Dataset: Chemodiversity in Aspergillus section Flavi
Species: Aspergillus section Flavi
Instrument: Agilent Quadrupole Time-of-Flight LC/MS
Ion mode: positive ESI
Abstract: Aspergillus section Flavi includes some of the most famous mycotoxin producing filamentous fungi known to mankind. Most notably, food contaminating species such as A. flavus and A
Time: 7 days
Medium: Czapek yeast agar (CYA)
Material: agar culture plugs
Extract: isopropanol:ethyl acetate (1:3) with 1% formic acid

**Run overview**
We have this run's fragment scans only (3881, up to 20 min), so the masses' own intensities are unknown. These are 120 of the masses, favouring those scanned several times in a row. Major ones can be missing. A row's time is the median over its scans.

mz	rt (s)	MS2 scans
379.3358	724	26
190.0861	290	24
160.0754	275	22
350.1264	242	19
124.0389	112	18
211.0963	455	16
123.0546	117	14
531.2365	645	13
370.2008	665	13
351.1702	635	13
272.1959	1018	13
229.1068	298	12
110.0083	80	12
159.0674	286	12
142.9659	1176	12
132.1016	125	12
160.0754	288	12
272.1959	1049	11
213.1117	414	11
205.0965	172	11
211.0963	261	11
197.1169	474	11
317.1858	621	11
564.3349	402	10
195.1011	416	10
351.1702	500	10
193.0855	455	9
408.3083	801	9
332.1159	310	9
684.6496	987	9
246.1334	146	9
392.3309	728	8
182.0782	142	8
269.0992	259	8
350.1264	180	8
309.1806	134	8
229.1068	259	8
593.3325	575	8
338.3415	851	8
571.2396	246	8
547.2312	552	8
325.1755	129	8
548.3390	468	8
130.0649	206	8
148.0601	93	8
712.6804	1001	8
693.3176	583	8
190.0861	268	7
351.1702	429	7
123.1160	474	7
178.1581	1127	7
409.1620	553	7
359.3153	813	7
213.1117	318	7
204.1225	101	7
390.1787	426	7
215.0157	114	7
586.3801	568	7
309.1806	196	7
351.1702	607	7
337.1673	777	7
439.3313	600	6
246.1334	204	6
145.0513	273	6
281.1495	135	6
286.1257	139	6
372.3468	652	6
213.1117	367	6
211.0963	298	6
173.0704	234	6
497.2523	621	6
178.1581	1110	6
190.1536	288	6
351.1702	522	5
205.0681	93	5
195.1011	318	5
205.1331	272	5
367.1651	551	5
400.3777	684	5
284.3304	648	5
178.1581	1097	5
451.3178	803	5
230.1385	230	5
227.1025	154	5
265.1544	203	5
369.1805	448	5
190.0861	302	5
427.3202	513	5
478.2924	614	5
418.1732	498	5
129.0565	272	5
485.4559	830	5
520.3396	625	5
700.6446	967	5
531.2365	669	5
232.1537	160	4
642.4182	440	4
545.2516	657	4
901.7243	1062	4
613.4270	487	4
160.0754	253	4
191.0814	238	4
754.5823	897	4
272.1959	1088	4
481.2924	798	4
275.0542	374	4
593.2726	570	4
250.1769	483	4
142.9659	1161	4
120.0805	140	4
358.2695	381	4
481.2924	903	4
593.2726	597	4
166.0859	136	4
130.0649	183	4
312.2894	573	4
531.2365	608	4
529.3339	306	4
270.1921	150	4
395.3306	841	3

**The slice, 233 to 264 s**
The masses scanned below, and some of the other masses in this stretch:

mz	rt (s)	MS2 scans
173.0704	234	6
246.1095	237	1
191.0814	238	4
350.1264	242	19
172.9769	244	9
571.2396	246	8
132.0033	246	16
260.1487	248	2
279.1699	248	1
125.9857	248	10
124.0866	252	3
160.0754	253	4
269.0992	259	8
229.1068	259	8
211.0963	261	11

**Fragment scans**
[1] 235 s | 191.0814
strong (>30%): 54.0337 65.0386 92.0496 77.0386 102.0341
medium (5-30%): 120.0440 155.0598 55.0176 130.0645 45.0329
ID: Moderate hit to 2-[(1S)-1-hydroxyethyl]-1H-quinazolin-4-one, CC(O)c1nc(=O)c2ccccc2[nH]1; C10H10N2O2 as [M+H]+. The formula is firmer than the structure.
Assigned peaks: 45.0329 C2H5O+; 54.0337 C3H4N+; 55.0176 C3H3O+; 65.0386 C5H5+; 77.0386 C6H5+; 92.0496 C6H6N+ loss of C4H5NO2; 102.0341 C7H4N+ loss of C3H7NO2; 120.0440 C7H6NO+ loss of C3H5NO; 130.0645 C9H8N+ loss of CH3NO2; 155.0598 C10H7N2+ loss of 2 H2O

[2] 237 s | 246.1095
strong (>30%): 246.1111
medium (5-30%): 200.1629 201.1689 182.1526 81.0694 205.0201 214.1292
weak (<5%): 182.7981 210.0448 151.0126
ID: Tentative composition C12H17NNaO3+. Another ion of the same compound would help confirm this.

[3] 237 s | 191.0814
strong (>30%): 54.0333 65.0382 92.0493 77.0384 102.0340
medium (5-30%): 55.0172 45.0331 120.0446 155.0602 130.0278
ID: Formula C10H10N2O2, ion [M+H]+. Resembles 2-[(1S)-1-hydroxyethyl]-1H-quinazolin-4-one (c1ccc2[nH]c(C(C)O)nc(=O)c2c1) but not peak for peak; possibly an isomer.
Assigned peaks: 45.0331 C2H5O+; 54.0333 C3H4N+; 55.0172 C3H3O+; 65.0382 C5H5+; 77.0384 C6H5+; 92.0493 C6H6N+ loss of C4H5NO2; 102.0340 C7H4N+ loss of C3H7NO2; 120.0446 C7H6NO+ loss of C3H5NO; 155.0602 C10H7N2+ loss of 2 H2O

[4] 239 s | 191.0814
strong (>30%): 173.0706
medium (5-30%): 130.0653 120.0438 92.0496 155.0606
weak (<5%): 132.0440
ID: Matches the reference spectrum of 2-[(1S)-1-hydroxyethyl]-1H-quinazolin-4-one. Formula C10H10N2O2, ion [M+H]+, structure CC(O)c1nc(=O)c2ccccc2[nH]1. No standard was run, so an isomer is possible. Compound class: Organoheterocyclic compounds > Diazanaphthalenes.
Assigned peaks: 92.0496 C6H6N+ loss of C4H5NO2; 120.0438 C7H6NO+ loss of C3H5NO; 130.0653 C9H8N+ loss of CH3NO2; 132.0440 C8H6NO+ loss of C2H5NO; 155.0606 C10H7N2+ loss of 2 H2O; 173.0706 C10H9N2O+ loss of H2O

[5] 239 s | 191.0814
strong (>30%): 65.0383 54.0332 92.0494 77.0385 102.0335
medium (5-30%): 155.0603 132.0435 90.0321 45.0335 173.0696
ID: C10H10N2O2, [M+H]+: 2-[(1S)-1-hydroxyethyl]-1H-quinazolin-4-one or an isomer (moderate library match). CC(O)c1nc(=O)c2ccccc2[nH]1.
Assigned peaks: 45.0335 C2H5O+; 54.0332 C3H4N+; 65.0383 C5H5+; 77.0385 C6H5+; 92.0494 C6H6N+ loss of C4H5NO2; 102.0335 C7H4N+ loss of C3H7NO2; 132.0435 C8H6NO+ loss of C2H5NO; 155.0603 C10H7N2+ loss of 2 H2O; 173.0696 C10H9N2O+ loss of H2O

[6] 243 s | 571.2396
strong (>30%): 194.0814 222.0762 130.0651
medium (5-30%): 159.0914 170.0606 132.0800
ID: Composition C28H35N4O9+; not identified further. Confidence 0.95. Likely class: Carboxylic acids and derivatives.
Assigned peaks: 130.0651 C9H8N+; 132.0800 C9H10N+; 159.0914 C10H11N2+; 170.0606 C11H8NO+; 194.0814 C10H12NO3+; 222.0762 C11H12NO4+

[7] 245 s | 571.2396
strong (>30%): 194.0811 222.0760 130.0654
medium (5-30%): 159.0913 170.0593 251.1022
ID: Composition C28H35N4O9+; not identified further. Confidence 0.95. Likely class: Carboxylic acids and derivatives.
Assigned peaks: 130.0654 C9H8N+; 159.0913 C10H11N2+; 170.0593 C11H8NO+; 194.0811 C10H12NO3+; 222.0760 C11H12NO4+; 251.1022 C12H15N2O4+

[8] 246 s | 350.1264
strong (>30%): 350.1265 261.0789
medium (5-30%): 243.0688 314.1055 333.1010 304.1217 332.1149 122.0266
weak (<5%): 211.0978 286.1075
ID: Tentative composition C14H24NO7S+. Confidence 0.60.
Assigned peaks: 122.0266 C3H8NO2S+; 243.0688 C11H15O4S+; 261.0789 C11H17O5S+ loss of C3H7NO2; 304.1217 C13H22NO5S+ loss of CH2O2; 314.1055 C14H20NO5S+ loss of 2 H2O; 332.1149 C14H22NO6S+ loss of H2O; 333.1010 C14H21O7S+ loss of NH3; 350.1265 C14H24NO7S+ (precursor)

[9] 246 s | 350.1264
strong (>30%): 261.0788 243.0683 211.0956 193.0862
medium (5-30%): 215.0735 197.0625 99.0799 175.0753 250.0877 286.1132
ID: Ranked ion formulas (unconfirmed): C14H24NO7S+ 0.33.

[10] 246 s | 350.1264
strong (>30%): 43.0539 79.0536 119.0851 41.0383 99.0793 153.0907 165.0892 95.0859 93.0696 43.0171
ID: Ranked ion formulas (unconfirmed): C14H24NO7S+ 0.31. By mass alone: 119.0851 C9H11+, 95.0859 C7H11+, 93.0696 C7H9+, 79.0536 C6H7+, 43.0539 C3H7+, 43.0171 C2H3O+, 41.0383 C3H5+.

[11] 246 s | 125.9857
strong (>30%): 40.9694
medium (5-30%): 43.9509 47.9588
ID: Likely inorganic or metal-containing ion. A better scan would help confirm this. Confidence 0.73.

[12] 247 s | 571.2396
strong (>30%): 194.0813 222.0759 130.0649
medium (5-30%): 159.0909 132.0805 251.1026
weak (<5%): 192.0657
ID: Composition C28H35N4O9+; not identified further. Confidence 0.95.
Assigned peaks: 130.0649 C9H8N+; 132.0805 C9H10N+; 159.0909 C10H11N2+; 192.0657 C10H10NO3+; 194.0813 C10H12NO3+; 222.0759 C11H12NO4+; 251.1026 C12H15N2O4+

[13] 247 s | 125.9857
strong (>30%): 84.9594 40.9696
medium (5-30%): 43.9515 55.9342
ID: Likely inorganic or metal-containing ion. Confidence 0.80.

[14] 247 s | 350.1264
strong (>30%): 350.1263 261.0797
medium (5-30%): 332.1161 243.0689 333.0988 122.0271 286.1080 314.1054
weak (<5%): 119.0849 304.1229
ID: Tentative composition C14H24NO7S+. Confidence 0.60.
Assigned peaks: 119.0849 C9H11+; 122.0271 C3H8NO2S+; 243.0689 C11H15O4S+; 261.0797 C11H17O5S+ loss of C3H7NO2; 304.1229 C13H22NO5S+ loss of CH2O2; 314.1054 C14H20NO5S+ loss of 2 H2O; 332.1161 C14H22NO6S+ loss of H2O; 333.0988 C14H21O7S+ loss of NH3; 350.1263 C14H24NO7S+ (precursor)

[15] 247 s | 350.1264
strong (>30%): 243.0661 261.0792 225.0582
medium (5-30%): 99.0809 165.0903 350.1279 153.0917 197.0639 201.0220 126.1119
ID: By mass alone: 153.0917 C9H13O2+, 99.0809 C6H11O+.

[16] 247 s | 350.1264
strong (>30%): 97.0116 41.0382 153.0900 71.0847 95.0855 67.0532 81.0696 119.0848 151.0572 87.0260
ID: Ranked ion formulas (unconfirmed): C14H24NO7S+ 0.34. By mass alone: 119.0848 C9H11+, 95.0855 C7H11+, 81.0696 C6H9+, 71.0847 C5H11+, 41.0382 C3H5+.

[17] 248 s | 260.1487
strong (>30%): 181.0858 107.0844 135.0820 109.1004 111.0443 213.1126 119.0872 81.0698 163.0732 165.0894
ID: Tentative composition C12H22NO5+. A better scan would help confirm this. Confidence 0.79.
Assigned peaks: 81.0698 C6H9+; 107.0844 C8H11+; 109.1004 C8H13+; 111.0443 C6H7O2+; 181.0858 C10H13O3+; 213.1126 C11H17O4+ loss of CH5NO

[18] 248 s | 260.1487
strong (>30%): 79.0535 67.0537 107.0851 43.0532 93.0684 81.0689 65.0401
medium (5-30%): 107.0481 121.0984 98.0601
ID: Tentative composition C12H22NO5+. Confidence 0.80.
Assigned peaks: 43.0532 C3H7+; 67.0537 C5H7+; 79.0535 C6H7+; 81.0689 C6H9+; 98.0601 C5H8NO+; 107.0481 C7H7O+; 107.0851 C8H11+

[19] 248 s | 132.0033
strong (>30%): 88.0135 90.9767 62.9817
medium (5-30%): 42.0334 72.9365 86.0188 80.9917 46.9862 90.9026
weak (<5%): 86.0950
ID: Likely salt cluster ion: C3H4NO2Na2+. A better scan would help confirm this. Confidence 0.95.

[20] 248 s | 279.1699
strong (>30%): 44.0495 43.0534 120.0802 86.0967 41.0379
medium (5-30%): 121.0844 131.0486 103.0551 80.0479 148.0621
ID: Tentative: H-Leu-Phe-OH (C15H22N2O3, [M+H]+), C(C(C)C)C(N)C(=O)NC(Cc1ccccc1)C(=O)O, or a close isomer. Class: Organic acids and derivatives / Carboxylic acids and derivatives.
Assigned peaks: 41.0379 C3H5+; 43.0534 C3H7+; 44.0495 C2H6N+; 86.0967 C5H12N+; 103.0551 C8H7+; 120.0802 C8H10N+

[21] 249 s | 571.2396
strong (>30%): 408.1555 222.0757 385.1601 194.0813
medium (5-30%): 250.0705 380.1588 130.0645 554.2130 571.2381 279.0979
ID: Tentatively TMC-2A, COc1c(O)cc2c(c1O)CN(C(=O)C(N)Cc1c[nH]c3ccccc13)C(C(=O)NC(CC(CO)CO)C(=O)O)C2 or a related isomer (C28H34N4O9, [M+H]+). Confidence 0.64.
Assigned peaks: 130.0645 C9H8N+; 194.0813 C10H12NO3+; 222.0757 C11H12NO4+; 250.0705 C12H12NO5+; 279.0979 C13H15N2O5+; 380.1588 C21H22N3O4+; 385.1601 C17H25N2O8+; 408.1555 C22H22N3O5+; 554.2130 C28H32N3O9+ loss of NH3; 571.2381 C28H35N4O9+ (precursor)

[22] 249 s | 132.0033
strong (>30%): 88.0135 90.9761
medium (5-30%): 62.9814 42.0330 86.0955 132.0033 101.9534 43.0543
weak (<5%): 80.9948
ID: Likely salt cluster ion: C3H4NO2Na2+. A better scan would help confirm this. Confidence 0.95.

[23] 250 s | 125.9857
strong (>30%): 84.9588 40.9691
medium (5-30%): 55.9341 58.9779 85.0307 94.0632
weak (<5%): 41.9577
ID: Likely inorganic or metal-containing ion. Confidence 0.80.

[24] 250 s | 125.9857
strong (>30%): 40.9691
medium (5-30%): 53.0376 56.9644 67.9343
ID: Likely inorganic or metal-containing ion. A better scan would help confirm this. Confidence 0.65.

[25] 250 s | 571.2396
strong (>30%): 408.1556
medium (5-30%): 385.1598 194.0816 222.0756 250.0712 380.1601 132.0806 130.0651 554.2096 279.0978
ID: Tentatively TMC-2A, COc1c(O)cc2c(c1O)CN(C(=O)C(N)Cc1c[nH]c3ccccc13)C(C(=O)NC(CC(CO)CO)C(=O)O)C2 or a related isomer (C28H34N4O9, [M+H]+). Confidence 0.64.
Assigned peaks: 130.0651 C9H8N+; 132.0806 C9H10N+; 194.0816 C10H12NO3+; 222.0756 C11H12NO4+; 250.0712 C12H12NO5+; 279.0978 C13H15N2O5+; 380.1601 C21H22N3O4+; 385.1598 C17H25N2O8+; 408.1556 C22H22N3O5+; 554.2096 C28H32N3O9+ loss of NH3

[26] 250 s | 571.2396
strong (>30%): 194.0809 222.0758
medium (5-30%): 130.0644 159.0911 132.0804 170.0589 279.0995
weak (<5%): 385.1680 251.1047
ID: Ion C28H35N4O9+, likely [M+H]+ of C28H34N4O9; structure open. Confidence 0.94. Likely class: Carboxylic acids and derivatives.
Assigned peaks: 130.0644 C9H8N+; 132.0804 C9H10N+; 159.0911 C10H11N2+; 170.0589 C11H8NO+; 194.0809 C10H12NO3+; 222.0758 C11H12NO4+
Possible structures for C28H34N4O9 [M+H]+ (probability): TMC-2A, COc1c(O)cc2c(c1O)CN(C(=O)C(N)Cc1c[nH]c3ccccc13)C(C(=O)NC(CC(CO)CO)C(=O)O)C2, p=0.50; COc1cc2c(c(O)c1O)CC(C(=O)NC(CC(CO)CO)C(=O)O)N(C(=O)C(N)Cc1c[nH]c3ccccc13)C2 (in silico), p=0.04; none of these, p=0.46

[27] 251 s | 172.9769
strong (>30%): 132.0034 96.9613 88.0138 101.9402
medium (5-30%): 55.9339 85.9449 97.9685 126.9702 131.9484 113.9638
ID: Likely inorganic or metal-containing ion. Confidence 0.80.

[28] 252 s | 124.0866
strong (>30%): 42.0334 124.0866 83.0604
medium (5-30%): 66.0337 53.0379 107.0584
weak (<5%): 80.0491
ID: Composition C6H10N3+; not identified further. Confidence 1.00.
Assigned peaks: 42.0334 C2H4N+ loss of C4H6N2; 53.0379 C4H5+ loss of C2H5N3; 66.0337 C4H4N+ loss of C2H6N2; 80.0491 C5H6N+ loss of CH4N2; 83.0604 C4H7N2+ loss of C2H3N; 124.0866 C6H10N3+ (precursor)

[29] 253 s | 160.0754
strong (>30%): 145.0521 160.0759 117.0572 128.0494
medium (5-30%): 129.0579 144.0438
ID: Composition C10H10NO+; not identified further. Confidence 0.99.
Assigned peaks: 117.0572 C8H7N+•; 128.0494 C9H6N+ loss of CH4O; 129.0579 C9H7N+•; 144.0438 C9H6NO+ loss of CH4; 145.0521 C9H7NO+•; 160.0759 C10H10NO+ (precursor)

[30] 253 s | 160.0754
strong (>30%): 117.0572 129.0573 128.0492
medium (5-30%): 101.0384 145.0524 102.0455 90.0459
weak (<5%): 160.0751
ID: Composition C10H10NO+; not identified further. Confidence 1.00.
Assigned peaks: 101.0384 C8H5+ loss of C2H5NO; 117.0572 C8H7N+•; 128.0492 C9H6N+ loss of CH4O; 129.0573 C9H7N+•; 145.0524 C9H7NO+•; 160.0751 C10H10NO+ (precursor)
Possible structures for C10H10NO [M]+ (probability): 1-methoxyquinolin-1-ium, CO[n+]1cccc2ccccc21, p=0.10; none of these, p=0.90

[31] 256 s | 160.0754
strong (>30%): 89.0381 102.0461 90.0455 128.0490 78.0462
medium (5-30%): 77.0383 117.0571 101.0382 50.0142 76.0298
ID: Composition C10H10NO+; not identified further. Confidence 1.00.
Assigned peaks: 50.0142 C4H2+•; 76.0298 C6H4+•; 77.0383 C6H5+ loss of C4H5NO; 78.0462 C6H6+•; 89.0381 C7H5+ loss of C3H5NO; 90.0455 C7H6+•; 101.0382 C8H5+ loss of C2H5NO; 102.0461 C8H6+•; 117.0571 C8H7N+•; 128.0490 C9H6N+ loss of CH4O
Possible structures for C10H10NO [M]+ (probability): 1-methoxyquinolin-1-ium, CO[n+]1cccc2ccccc21, p=0.08; 2-methoxyisoquinolin-2-ium, CO[n+]1ccc2ccccc2c1, p=0.04; none of these, p=0.88

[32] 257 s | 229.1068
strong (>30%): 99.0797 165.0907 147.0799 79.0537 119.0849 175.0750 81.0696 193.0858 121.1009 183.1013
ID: Ion C11H17O5+, likely [M+H]+ of C11H16O5; structure open. Confidence 0.98.
Assigned peaks: 79.0537 C6H7+; 81.0696 C6H9+; 99.0797 C6H11O+; 119.0849 C9H11+; 121.1009 C9H13+; 147.0799 C10H11O+; 165.0907 C10H13O2+ loss of CH2O2 + H2O; 175.0750 C11H11O2+ loss of 3 H2O; 183.1013 C10H15O3+ loss of CH2O2; 193.0858 C11H13O3+ loss of 2 H2O

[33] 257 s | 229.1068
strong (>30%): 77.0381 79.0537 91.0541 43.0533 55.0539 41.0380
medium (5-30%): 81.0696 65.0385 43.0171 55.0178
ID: Ion C11H17O5+, likely [M+H]+ of C11H16O5; structure open. Confidence 0.95.
Assigned peaks: 41.0380 C3H5+; 43.0171 C2H3O+; 43.0533 C3H7+; 55.0178 C3H3O+; 55.0539 C4H7+; 65.0385 C5H5+; 77.0381 C6H5+; 79.0537 C6H7+; 81.0696 C6H9+; 91.0541 C7H7+

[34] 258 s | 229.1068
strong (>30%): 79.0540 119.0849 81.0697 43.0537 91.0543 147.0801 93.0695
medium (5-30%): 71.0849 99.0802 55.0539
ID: Ion C11H17O5+, likely [M+H]+ of C11H16O5; structure open. Confidence 0.97.
Assigned peaks: 43.0537 C3H7+; 55.0539 C4H7+; 71.0849 C5H11+; 79.0540 C6H7+; 81.0697 C6H9+; 91.0543 C7H7+; 93.0695 C7H9+; 99.0802 C6H11O+; 119.0849 C9H11+; 147.0801 C10H11O+

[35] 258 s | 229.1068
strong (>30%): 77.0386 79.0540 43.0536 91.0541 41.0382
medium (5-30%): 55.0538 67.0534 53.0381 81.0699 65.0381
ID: Ion C11H17O5+, likely [M+H]+ of C11H16O5; structure open. Confidence 0.94.
Assigned peaks: 41.0382 C3H5+; 43.0536 C3H7+; 53.0381 C4H5+; 55.0538 C4H7+; 65.0381 C5H5+; 67.0534 C5H7+; 77.0386 C6H5+; 79.0540 C6H7+; 81.0699 C6H9+; 91.0541 C7H7+

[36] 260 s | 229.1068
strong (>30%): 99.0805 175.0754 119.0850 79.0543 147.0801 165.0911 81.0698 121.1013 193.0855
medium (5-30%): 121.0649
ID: Ion C11H17O5+, likely [M+H]+ of C11H16O5; structure open. Confidence 0.92.
Assigned peaks: 79.0543 C6H7+; 81.0698 C6H9+; 99.0805 C6H11O+; 119.0850 C9H11+; 121.0649 C8H9O+; 121.1013 C9H13+; 147.0801 C10H11O+; 165.0911 C10H13O2+ loss of CH2O2 + H2O; 175.0754 C11H11O2+ loss of 3 H2O; 193.0855 C11H13O3+ loss of 2 H2O

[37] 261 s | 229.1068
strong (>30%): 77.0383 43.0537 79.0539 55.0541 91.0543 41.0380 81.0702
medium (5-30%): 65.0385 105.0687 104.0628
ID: Ion C11H17O5+, likely [M+H]+ of C11H16O5; structure open. Confidence 0.94.
Assigned peaks: 41.0380 C3H5+; 43.0537 C3H7+; 55.0541 C4H7+; 65.0385 C5H5+; 77.0383 C6H5+; 79.0539 C6H7+; 81.0702 C6H9+; 91.0543 C7H7+; 104.0628 C8H8+•; 105.0687 C8H9+

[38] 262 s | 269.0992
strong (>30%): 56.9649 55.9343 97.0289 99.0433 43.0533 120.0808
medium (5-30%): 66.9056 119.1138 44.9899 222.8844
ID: By mass alone: 120.0808 C8H10N+, 97.0289 C5H5O2+, 43.0533 C3H7+. Often a marker: 120.0808 (phenylalanine immonium); isomers are possible.

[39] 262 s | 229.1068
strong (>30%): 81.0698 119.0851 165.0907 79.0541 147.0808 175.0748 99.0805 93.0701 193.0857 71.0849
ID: Ion C11H17O5+, likely [M+H]+ of C11H16O5; structure open. Confidence 0.97.
Assigned peaks: 71.0849 C5H11+; 79.0541 C6H7+; 81.0698 C6H9+; 93.0701 C7H9+; 99.0805 C6H11O+; 119.0851 C9H11+; 147.0808 C10H11O+; 165.0907 C10H13O2+ loss of CH2O2 + H2O; 175.0748 C11H11O2+ loss of 3 H2O; 193.0857 C11H13O3+ loss of 2 H2O

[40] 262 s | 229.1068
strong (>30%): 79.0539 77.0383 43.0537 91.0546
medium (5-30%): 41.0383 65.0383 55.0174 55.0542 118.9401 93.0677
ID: Ion C11H17O5+, likely [M+H]+ of C11H16O5; structure open. Confidence 0.93.
Assigned peaks: 41.0383 C3H5+; 43.0537 C3H7+; 55.0174 C3H3O+; 55.0542 C4H7+; 65.0383 C5H5+; 77.0383 C6H5+; 79.0539 C6H7+; 91.0546 C7H7+

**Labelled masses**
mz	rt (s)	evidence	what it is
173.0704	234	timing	probably [M+H-H2O]+ of the molecule that gives 191.0814 (putatively 2-[(1S)-1-hydroxyethyl]-1H-quinazolin-4-one)
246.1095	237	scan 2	tentatively C12H17NNaO3+
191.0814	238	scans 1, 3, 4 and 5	putatively 2-[(1S)-1-hydroxyethyl]-1H-quinazolin-4-one, C10H10N2O2 [M+H]+
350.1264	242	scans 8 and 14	tentatively C14H24NO7S+
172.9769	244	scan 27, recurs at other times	probably an inorganic or metal-containing ion (perhaps background, or a peak's tail)
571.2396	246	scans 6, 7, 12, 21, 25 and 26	tentatively TMC-2A or an isomer, C28H34N4O9 [M+H]+
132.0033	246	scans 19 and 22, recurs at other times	probably a salt cluster ion (perhaps background, or a peak's tail)
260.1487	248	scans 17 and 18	tentatively C12H22NO5+
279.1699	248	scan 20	tentatively H-Leu-Phe-OH or an isomer, C15H22N2O3 [M+H]+
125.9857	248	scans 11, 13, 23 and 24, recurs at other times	probably an inorganic or metal-containing ion (perhaps background, or a peak's tail)
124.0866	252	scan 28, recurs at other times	C6H10N3+ (perhaps background, or a peak's tail)
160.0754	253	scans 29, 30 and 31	C10H10NO+
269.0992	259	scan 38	unlabelled
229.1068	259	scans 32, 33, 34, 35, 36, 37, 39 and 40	probably C11H16O5 [M+H]+
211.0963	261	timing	probably [M+H-H2O]+ of the molecule that gives 229.1068 (C11H16O5)

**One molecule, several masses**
- At 238 s, 2 masses probably come from one molecule, putatively 2-[(1S)-1-hydroxyethyl]-1H-quinazolin-4-one (C10H10N2O2): 191.0814 [M+H]+ and 173.0704 [M+H-H2O]+.
- At 259 s, 2 masses probably come from one molecule, C11H16O5: 229.1068 [M+H]+ and 211.0963 [M+H-H2O]+.